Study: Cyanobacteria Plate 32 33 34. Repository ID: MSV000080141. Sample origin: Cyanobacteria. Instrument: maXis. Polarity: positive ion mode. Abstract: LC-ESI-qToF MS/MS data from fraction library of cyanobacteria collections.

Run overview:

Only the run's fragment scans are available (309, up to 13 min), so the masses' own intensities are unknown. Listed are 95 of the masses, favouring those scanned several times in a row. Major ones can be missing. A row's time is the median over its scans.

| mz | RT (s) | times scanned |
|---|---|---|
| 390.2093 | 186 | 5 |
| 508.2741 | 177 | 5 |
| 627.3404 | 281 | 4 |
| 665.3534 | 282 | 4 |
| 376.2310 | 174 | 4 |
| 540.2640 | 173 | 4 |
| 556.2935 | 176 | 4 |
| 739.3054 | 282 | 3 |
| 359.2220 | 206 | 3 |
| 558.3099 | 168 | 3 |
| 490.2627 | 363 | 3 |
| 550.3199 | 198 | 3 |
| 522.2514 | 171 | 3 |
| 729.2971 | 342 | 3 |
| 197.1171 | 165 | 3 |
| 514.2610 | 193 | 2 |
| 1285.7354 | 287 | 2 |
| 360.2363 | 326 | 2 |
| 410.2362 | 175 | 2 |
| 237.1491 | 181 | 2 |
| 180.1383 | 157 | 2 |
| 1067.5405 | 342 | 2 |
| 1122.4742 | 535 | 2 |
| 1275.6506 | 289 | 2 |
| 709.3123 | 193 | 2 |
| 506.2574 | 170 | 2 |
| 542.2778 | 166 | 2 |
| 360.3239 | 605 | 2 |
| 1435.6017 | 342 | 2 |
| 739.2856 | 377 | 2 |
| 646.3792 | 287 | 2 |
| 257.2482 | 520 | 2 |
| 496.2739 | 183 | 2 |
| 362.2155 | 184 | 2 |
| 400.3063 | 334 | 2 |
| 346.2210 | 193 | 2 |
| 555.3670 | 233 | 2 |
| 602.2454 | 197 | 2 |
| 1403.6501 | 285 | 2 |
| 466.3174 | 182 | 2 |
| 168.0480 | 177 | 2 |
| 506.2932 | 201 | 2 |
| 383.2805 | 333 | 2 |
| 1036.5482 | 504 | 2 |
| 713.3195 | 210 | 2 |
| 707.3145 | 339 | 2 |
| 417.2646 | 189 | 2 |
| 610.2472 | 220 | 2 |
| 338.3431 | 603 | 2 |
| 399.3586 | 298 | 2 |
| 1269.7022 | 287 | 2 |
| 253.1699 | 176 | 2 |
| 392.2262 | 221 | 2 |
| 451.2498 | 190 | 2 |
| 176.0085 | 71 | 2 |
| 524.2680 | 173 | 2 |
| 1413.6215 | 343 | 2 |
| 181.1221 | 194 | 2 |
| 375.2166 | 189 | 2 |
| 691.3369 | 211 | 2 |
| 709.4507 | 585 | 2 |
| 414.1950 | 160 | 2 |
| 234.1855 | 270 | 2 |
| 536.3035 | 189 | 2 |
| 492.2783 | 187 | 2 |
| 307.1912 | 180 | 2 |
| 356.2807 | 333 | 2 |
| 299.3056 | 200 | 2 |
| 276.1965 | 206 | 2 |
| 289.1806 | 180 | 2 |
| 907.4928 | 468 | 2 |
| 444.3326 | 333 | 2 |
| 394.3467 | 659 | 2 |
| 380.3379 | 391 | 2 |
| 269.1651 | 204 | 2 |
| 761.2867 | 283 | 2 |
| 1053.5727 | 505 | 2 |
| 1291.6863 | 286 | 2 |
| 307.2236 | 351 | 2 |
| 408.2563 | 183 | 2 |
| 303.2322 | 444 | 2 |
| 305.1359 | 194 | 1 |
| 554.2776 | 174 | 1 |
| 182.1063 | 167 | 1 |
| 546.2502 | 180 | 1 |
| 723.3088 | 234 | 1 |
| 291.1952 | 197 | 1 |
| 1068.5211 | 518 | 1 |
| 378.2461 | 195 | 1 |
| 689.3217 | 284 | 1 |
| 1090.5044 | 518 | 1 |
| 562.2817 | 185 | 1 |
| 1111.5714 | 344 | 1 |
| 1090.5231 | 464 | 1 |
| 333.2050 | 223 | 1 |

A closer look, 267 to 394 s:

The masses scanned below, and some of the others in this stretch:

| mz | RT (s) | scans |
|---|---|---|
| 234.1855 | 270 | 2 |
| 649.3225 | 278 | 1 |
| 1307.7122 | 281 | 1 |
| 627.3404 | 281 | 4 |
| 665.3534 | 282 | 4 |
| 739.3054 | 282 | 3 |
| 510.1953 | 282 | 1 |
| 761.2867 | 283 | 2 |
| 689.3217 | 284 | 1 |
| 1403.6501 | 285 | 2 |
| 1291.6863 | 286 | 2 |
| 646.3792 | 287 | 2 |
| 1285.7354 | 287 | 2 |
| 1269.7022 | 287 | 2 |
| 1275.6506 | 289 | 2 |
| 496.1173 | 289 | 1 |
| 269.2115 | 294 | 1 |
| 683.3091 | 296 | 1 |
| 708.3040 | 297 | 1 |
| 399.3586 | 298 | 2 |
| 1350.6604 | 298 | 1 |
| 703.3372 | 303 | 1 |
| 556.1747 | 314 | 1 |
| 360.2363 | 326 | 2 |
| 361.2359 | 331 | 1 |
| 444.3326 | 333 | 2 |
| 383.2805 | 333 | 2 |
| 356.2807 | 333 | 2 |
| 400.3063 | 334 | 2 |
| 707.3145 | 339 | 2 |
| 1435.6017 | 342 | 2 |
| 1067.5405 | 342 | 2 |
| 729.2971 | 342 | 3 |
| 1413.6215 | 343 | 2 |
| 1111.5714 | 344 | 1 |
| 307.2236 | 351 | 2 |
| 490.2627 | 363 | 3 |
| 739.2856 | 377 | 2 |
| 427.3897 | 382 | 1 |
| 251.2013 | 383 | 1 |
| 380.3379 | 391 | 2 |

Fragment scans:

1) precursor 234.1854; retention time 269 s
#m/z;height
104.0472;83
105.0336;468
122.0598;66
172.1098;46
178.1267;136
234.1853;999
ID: Tentatively N,N-dibutylbenzamide, CCCCN(CCCC)C(=O)c1ccccc1 (C15H23NO, [M+H]+).
Candidates for C15H23NO [M+H]+, with the chance of each:
N,N-dibutylbenzamide, CCCCN(CCCC)C(=O)c1ccccc1: 0.50
none of these: 0.50
Peaks:
234.1853 C15H24NO+ (precursor)
122.0598 C7H8NO+
105.0336 C7H5O+

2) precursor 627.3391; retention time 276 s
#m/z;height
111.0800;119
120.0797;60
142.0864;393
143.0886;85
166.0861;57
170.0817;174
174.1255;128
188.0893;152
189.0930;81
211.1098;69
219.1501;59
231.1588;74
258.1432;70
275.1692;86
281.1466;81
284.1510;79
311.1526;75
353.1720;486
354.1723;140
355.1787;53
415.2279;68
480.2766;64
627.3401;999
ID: Likely formula C33H46N4O8 ([M+H]+, ion C33H47N4O8+).
Peaks:
627.3401 C33H47N4O8+ (precursor)
415.2279 C28H31O3+
353.1720 C17H25N2O6+
311.1526 C22H19N2+
258.1432 C11H20N3O4+
219.1501 C13H19N2O+
211.1098 C13H13N3+•
170.0817 C8H12NO3+
166.0861 C9H12NO2+
142.0864 C7H12NO2+
120.0797 C8H10N+
111.0800 C7H11O+

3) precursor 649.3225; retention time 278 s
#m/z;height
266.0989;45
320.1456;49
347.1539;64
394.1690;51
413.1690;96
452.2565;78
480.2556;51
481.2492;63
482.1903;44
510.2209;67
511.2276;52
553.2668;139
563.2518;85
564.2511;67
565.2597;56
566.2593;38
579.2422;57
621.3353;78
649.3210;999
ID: Elutes with scan 2, and together they fit one molecule, C33H46N4O8, as [M+H]+ there and [M+Na]+ here. So this ion is probably C33H46N4NaO8+.
Peaks:
649.3210 C33H46N4NaO8+ (precursor)
579.2422 C28H36N4NaO8+ (C5H10 lost)
565.2597 C28H38N4NaO7+ (C5H8O lost)
511.2276 C27H36NaO8+
394.1690 C17H27N2NaO7+•

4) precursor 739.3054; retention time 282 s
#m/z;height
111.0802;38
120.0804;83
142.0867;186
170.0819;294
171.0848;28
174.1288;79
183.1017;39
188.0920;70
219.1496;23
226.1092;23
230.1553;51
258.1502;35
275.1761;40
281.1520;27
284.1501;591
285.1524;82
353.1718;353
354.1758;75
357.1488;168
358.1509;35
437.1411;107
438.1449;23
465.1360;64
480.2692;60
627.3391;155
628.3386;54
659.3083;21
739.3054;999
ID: Tentative composition C34H51N4O10S2+.
Peaks:
739.3054 C34H51N4O10S2+ (precursor)
465.1360 C18H29N2O8S2+
275.1761 C16H23N2O2+
188.0920 C8H14NO4+
183.1017 C10H15O3+
174.1288 C12H16N+
170.0819 C8H12NO3+
142.0867 C7H12NO2+
120.0804 C8H10N+
111.0802 C7H11O+

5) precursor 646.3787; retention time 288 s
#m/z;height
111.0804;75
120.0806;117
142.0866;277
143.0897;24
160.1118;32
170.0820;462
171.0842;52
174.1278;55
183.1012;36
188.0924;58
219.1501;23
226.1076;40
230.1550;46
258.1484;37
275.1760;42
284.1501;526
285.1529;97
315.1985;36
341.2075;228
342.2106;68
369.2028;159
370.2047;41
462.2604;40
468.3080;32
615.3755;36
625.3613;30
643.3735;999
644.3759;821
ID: Small ions: 174.1278 C12H16N+, 142.0866 C7H12NO2+, 120.0806 C8H10N+.

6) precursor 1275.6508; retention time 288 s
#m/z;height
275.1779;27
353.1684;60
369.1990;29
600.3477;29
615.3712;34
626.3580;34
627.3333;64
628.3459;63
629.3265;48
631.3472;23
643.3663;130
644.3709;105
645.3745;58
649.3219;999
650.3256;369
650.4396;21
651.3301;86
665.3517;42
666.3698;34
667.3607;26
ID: Tentative composition C66H92N8NaO16+. Another ion of the same compound would help confirm this. Some main peaks are unassigned, so the spectrum may be mixed.

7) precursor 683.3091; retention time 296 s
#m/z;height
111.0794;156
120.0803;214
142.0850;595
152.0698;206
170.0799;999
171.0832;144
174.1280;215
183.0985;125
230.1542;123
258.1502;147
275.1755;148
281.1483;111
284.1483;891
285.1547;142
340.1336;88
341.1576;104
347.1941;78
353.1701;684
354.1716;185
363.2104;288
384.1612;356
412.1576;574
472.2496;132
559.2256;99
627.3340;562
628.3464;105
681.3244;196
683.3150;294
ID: Small ions: 174.1280 C12H16N+, 120.0803 C8H10N+.

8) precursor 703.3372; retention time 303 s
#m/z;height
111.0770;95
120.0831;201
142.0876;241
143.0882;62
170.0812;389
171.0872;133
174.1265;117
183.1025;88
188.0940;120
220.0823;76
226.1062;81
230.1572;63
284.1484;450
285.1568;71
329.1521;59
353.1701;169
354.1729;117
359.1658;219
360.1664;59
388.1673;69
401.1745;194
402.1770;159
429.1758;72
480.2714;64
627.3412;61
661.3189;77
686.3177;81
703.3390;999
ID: Not annotated.

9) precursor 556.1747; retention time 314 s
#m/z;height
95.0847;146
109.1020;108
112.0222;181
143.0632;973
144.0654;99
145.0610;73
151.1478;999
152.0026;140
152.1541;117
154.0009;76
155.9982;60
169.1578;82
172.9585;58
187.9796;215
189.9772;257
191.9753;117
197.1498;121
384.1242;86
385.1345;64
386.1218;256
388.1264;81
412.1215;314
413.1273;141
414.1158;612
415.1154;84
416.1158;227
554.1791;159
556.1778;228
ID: Small ions: 151.1478 C11H19+, 109.1020 C8H13+.

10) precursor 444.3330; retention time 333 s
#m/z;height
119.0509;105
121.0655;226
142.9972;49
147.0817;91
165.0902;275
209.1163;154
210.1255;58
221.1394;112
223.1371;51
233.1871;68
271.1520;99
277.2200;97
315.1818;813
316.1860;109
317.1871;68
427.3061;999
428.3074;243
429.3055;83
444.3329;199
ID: [M+NH4]+ of C24H42O6, probably CC(C)(C)CC(C)(C)c1ccc(OCCOCCOCCOCCOCCO)cc1. Class: Benzene and substituted derivatives.
Candidates for C24H42O6 [M+NH4]+, with the chance of each:
CC(C)(C)CC(C)(C)c1ccc(OCCOCCOCCOCCOCCO)cc1: 0.73
CCCCCC(C)(C)c1ccc(OCCOCCOCCOCCOCCO)cc1: 0.05
none of these: 0.22
Peaks:
444.3329 C24H46NO6+ (precursor)
427.3061 C24H43O6+ (NH3 lost)
315.1818 C16H27O6+ (piece *c1ccc(OCCOCCOCCOCCOCCO)cc1)
271.1520 C14H23O5+
209.1163 C12H17O3+
165.0902 C10H13O2+
142.9972 C5H3O5+
121.0655 C8H9O+

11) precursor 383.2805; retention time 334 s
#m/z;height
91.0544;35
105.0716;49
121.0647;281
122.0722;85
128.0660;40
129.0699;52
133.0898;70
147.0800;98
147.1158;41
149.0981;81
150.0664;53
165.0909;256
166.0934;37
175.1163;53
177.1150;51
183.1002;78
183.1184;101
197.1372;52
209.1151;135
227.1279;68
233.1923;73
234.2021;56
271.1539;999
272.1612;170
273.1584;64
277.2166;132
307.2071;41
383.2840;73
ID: Tentatively Triton X-45(n=4), CC(C)(C)CC(C)(C)c1ccc(OCCOCCOCCOCCO)cc1 (C22H38O5, [M+H]+).
Candidates for C22H38O5 [M+H]+, with the chance of each:
Triton X-45(n=4), CC(C)(C)CC(C)(C)c1ccc(OCCOCCOCCOCCO)cc1: 0.68
CCCCCC(C)(C)c1ccc(OCCOCCOCCOCCO)cc1: 0.04
none of these: 0.28
Peaks:
277.2166 C18H29O2+
271.1539 C14H23O5+
227.1279 C12H19O4+
165.0909 C10H13O2+
147.1158 C11H15+
147.0800 C10H11O+
129.0699 C10H9+
121.0647 C8H9O+

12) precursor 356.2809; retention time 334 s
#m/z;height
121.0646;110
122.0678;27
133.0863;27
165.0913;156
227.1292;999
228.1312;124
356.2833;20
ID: Tentatively CC(C)(C)CC(C)(C)c1ccc(OCCOCCOCCO)cc1 (C20H34O4, [M+NH4]+).
Candidates for C20H34O4 [M+NH4]+, with the chance of each:
CC(C)(C)CC(C)(C)c1ccc(OCCOCCOCCO)cc1: 0.63
CCCCCC(C)(C)c1ccc(OCCOCCOCCO)cc1: 0.06
none of these: 0.31
Peaks:
356.2833 C20H38NO4+ (precursor)
227.1292 C12H19O4+
165.0913 C10H13O2+
121.0646 C8H9O+

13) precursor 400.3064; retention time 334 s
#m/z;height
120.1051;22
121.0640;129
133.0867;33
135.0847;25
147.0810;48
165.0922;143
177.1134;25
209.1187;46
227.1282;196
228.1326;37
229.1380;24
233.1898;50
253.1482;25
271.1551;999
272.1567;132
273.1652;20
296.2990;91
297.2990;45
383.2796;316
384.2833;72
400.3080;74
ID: Comes out with scan 11, and the two masses fit one molecule, C22H38O5, as [M+H]+ there and [M+NH4]+ here. Tentatively Triton X-45(n=4), CC(C)(C)CC(C)(C)c1ccc(OCCOCCOCCOCCO)cc1 (C22H38O5, [M+NH4]+). Class: Benzene and substituted derivatives.
Candidates for C22H38O5 [M+NH4]+, with the chance of each:
Triton X-45(n=4), CC(C)(C)CC(C)(C)c1ccc(OCCOCCOCCOCCO)cc1: 0.66
CCCCCC(C)(C)c1ccc(OCCOCCOCCOCCO)cc1: 0.03
none of these: 0.31
Peaks:
400.3080 C22H42NO5+ (precursor)
383.2796 C22H39O5+ (NH3 lost)
271.1551 C14H23O5+
227.1282 C12H19O4+
147.0810 C10H11O+
121.0640 C8H9O+

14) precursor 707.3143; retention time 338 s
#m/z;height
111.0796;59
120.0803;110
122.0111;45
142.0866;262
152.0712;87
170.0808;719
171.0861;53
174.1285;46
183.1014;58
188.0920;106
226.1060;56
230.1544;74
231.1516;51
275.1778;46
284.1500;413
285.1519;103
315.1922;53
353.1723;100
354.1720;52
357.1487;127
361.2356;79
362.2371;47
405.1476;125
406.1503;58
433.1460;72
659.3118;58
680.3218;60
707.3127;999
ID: Small ions: 174.1285 C12H16N+, 152.0712 C8H10NO2+, 142.0866 C7H12NO2+, 120.0803 C8H10N+.

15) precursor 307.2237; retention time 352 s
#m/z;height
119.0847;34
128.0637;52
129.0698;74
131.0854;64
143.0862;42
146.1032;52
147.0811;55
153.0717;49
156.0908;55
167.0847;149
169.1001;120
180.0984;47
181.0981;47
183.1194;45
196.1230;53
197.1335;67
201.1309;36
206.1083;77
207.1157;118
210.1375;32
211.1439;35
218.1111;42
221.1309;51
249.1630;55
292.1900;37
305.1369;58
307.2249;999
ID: Unknown.

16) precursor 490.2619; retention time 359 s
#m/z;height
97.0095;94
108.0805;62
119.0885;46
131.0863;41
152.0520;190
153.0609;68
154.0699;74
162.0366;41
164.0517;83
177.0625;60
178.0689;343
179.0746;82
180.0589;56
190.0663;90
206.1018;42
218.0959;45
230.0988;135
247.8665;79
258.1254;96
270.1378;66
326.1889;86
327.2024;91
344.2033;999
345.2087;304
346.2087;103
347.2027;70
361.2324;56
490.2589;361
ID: Tentative composition C27H40NO5S+.
Peaks:
490.2589 C27H40NO5S+ (precursor)
344.2033 C21H30NOS+
326.1889 C24H24N+
270.1378 C10H24NO5S+
230.0988 C14H16NS+
218.0959 C16H12N+
206.1018 C8H16NO5+
178.0689 C10H12NS+
164.0517 C9H10NS+
162.0366 C9H8NS+
154.0699 C4H12NO5+
152.0520 C8H10NS+
131.0863 C10H11+
119.0885 C6H15S+
108.0805 C7H10N+
97.0095 C5H5S+

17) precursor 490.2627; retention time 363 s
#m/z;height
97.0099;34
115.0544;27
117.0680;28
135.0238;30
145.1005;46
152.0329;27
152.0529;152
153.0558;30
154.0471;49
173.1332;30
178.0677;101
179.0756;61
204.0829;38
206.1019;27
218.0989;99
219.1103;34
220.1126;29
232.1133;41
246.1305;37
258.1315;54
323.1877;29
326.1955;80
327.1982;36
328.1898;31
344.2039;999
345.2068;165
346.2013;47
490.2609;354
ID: Tentative composition C27H40NO5S+.
Peaks:
490.2609 C27H40NO5S+ (precursor)
346.2013 C20H28NO4+
344.2039 C21H30NOS+
258.1315 C16H20NS+
232.1133 C17H14N+
218.0989 C13H16NS+
178.0677 C10H12NS+
152.0529 C8H10NS+
145.1005 C11H13+

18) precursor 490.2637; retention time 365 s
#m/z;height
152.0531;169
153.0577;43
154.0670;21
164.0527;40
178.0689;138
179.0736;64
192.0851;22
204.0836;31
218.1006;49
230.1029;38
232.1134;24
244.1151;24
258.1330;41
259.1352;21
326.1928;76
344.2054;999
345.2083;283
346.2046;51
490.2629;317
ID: Tentative composition C27H40NO5S+.
Peaks:
490.2629 C27H40NO5S+ (precursor)
346.2046 C17H32NO4S+
344.2054 C21H30NOS+
326.1928 C21H28NS+
258.1330 C12H20NO5+
218.1006 C13H16NS+
178.0689 C10H12NS+
164.0527 C9H10NS+
152.0531 C8H10NS+

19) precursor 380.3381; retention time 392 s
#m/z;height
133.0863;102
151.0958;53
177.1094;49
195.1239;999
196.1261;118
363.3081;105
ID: Likely 3,6,9,12-Tetraoxatetracosan-1-ol, CCCCCCCCCCCCOCCOCCOCCOCCO or a close isomer (C20H42O5, [M+NH4]+). Class: Organooxygen compounds.
Peaks:
363.3081 C20H43O5+ (NH3 lost)
195.1239 C8H19O5+
151.0958 C6H15O4+

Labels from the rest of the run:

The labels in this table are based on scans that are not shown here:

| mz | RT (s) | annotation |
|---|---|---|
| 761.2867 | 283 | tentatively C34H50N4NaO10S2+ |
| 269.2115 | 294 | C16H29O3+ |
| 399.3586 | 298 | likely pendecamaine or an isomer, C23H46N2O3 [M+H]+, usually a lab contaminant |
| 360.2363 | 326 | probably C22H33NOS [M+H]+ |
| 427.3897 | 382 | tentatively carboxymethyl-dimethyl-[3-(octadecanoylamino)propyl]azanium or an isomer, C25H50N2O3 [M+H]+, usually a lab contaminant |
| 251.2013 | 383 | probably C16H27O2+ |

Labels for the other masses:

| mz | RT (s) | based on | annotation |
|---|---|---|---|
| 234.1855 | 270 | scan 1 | tentatively N,N-dibutylbenzamide, C15H23NO [M+H]+, usually a lab contaminant |
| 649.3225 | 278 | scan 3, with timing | probably [M+Na]+ of the molecule that gives 627.3404 (C33H46N4O8) |
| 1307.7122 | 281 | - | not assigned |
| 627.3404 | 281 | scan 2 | probably C33H46N4O8 [M+H]+ |
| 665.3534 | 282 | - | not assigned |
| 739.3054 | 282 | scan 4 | tentatively C34H51N4O10S2+ |
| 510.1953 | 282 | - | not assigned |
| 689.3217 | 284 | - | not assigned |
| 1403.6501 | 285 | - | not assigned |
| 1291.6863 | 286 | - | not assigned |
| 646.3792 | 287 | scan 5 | not assigned |
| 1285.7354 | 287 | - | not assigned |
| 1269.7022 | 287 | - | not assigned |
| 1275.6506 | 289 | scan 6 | tentatively C66H92N8NaO16+ (the spectrum may be mixed) |
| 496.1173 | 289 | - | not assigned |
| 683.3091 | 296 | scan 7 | not assigned |
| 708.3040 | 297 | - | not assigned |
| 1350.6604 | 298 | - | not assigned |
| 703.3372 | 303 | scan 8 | not assigned |
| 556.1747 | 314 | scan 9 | not assigned |
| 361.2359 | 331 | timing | probably [M+Na]+ of the molecule that gives 356.2807 (tentatively CC(C)(C)CC(C)(C)c1ccc(OCCOCCOCCO)cc1), usually a lab contaminant |
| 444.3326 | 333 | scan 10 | likely CC(C)(C)CC(C)(C)c1ccc(OCCOCCOCCOCCOCCO)cc1, C24H42O6 [M+NH4]+, usually a lab contaminant |
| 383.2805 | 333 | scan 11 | tentatively Triton X-45(n=4), C22H38O5 [M+H]+, usually a lab contaminant |
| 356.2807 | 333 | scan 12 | tentatively CC(C)(C)CC(C)(C)c1ccc(OCCOCCOCCO)cc1, C20H34O4 [M+NH4]+, usually a lab contaminant |
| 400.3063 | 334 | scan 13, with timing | probably [M+NH4]+ of the molecule that gives 383.2805 (tentatively Triton X-45(n=4)), usually a lab contaminant |
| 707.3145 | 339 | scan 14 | not assigned |
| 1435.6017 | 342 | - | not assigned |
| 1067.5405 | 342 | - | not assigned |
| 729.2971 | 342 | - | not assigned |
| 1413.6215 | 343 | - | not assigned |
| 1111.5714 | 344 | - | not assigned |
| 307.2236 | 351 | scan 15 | not assigned |
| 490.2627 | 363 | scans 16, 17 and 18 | tentatively C27H40NO5S+ |
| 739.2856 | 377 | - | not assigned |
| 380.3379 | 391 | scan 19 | likely 3,6,9,12-Tetraoxatetracosan-1-ol or an isomer, C20H42O5 [M+NH4]+, usually a lab contaminant |

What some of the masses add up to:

- At 281 s, 2 masses probably come from one molecule, C33H46N4O8: 627.3404 [M+H]+ and 649.3225 [M+Na]+.
- At 333 s, 2 masses probably come from one molecule, tentatively Triton X-45(n=4) (C22H38O5), usually a lab contaminant: 383.2805 [M+H]+ and 400.3063 [M+NH4]+.
- At 333 s, 2 masses probably come from one molecule, tentatively CC(C)(C)CC(C)(C)c1ccc(OCCOCCOCCO)cc1 (C20H34O4), usually a lab contaminant: 356.2807 [M+NH4]+ and 361.2359 [M+Na]+.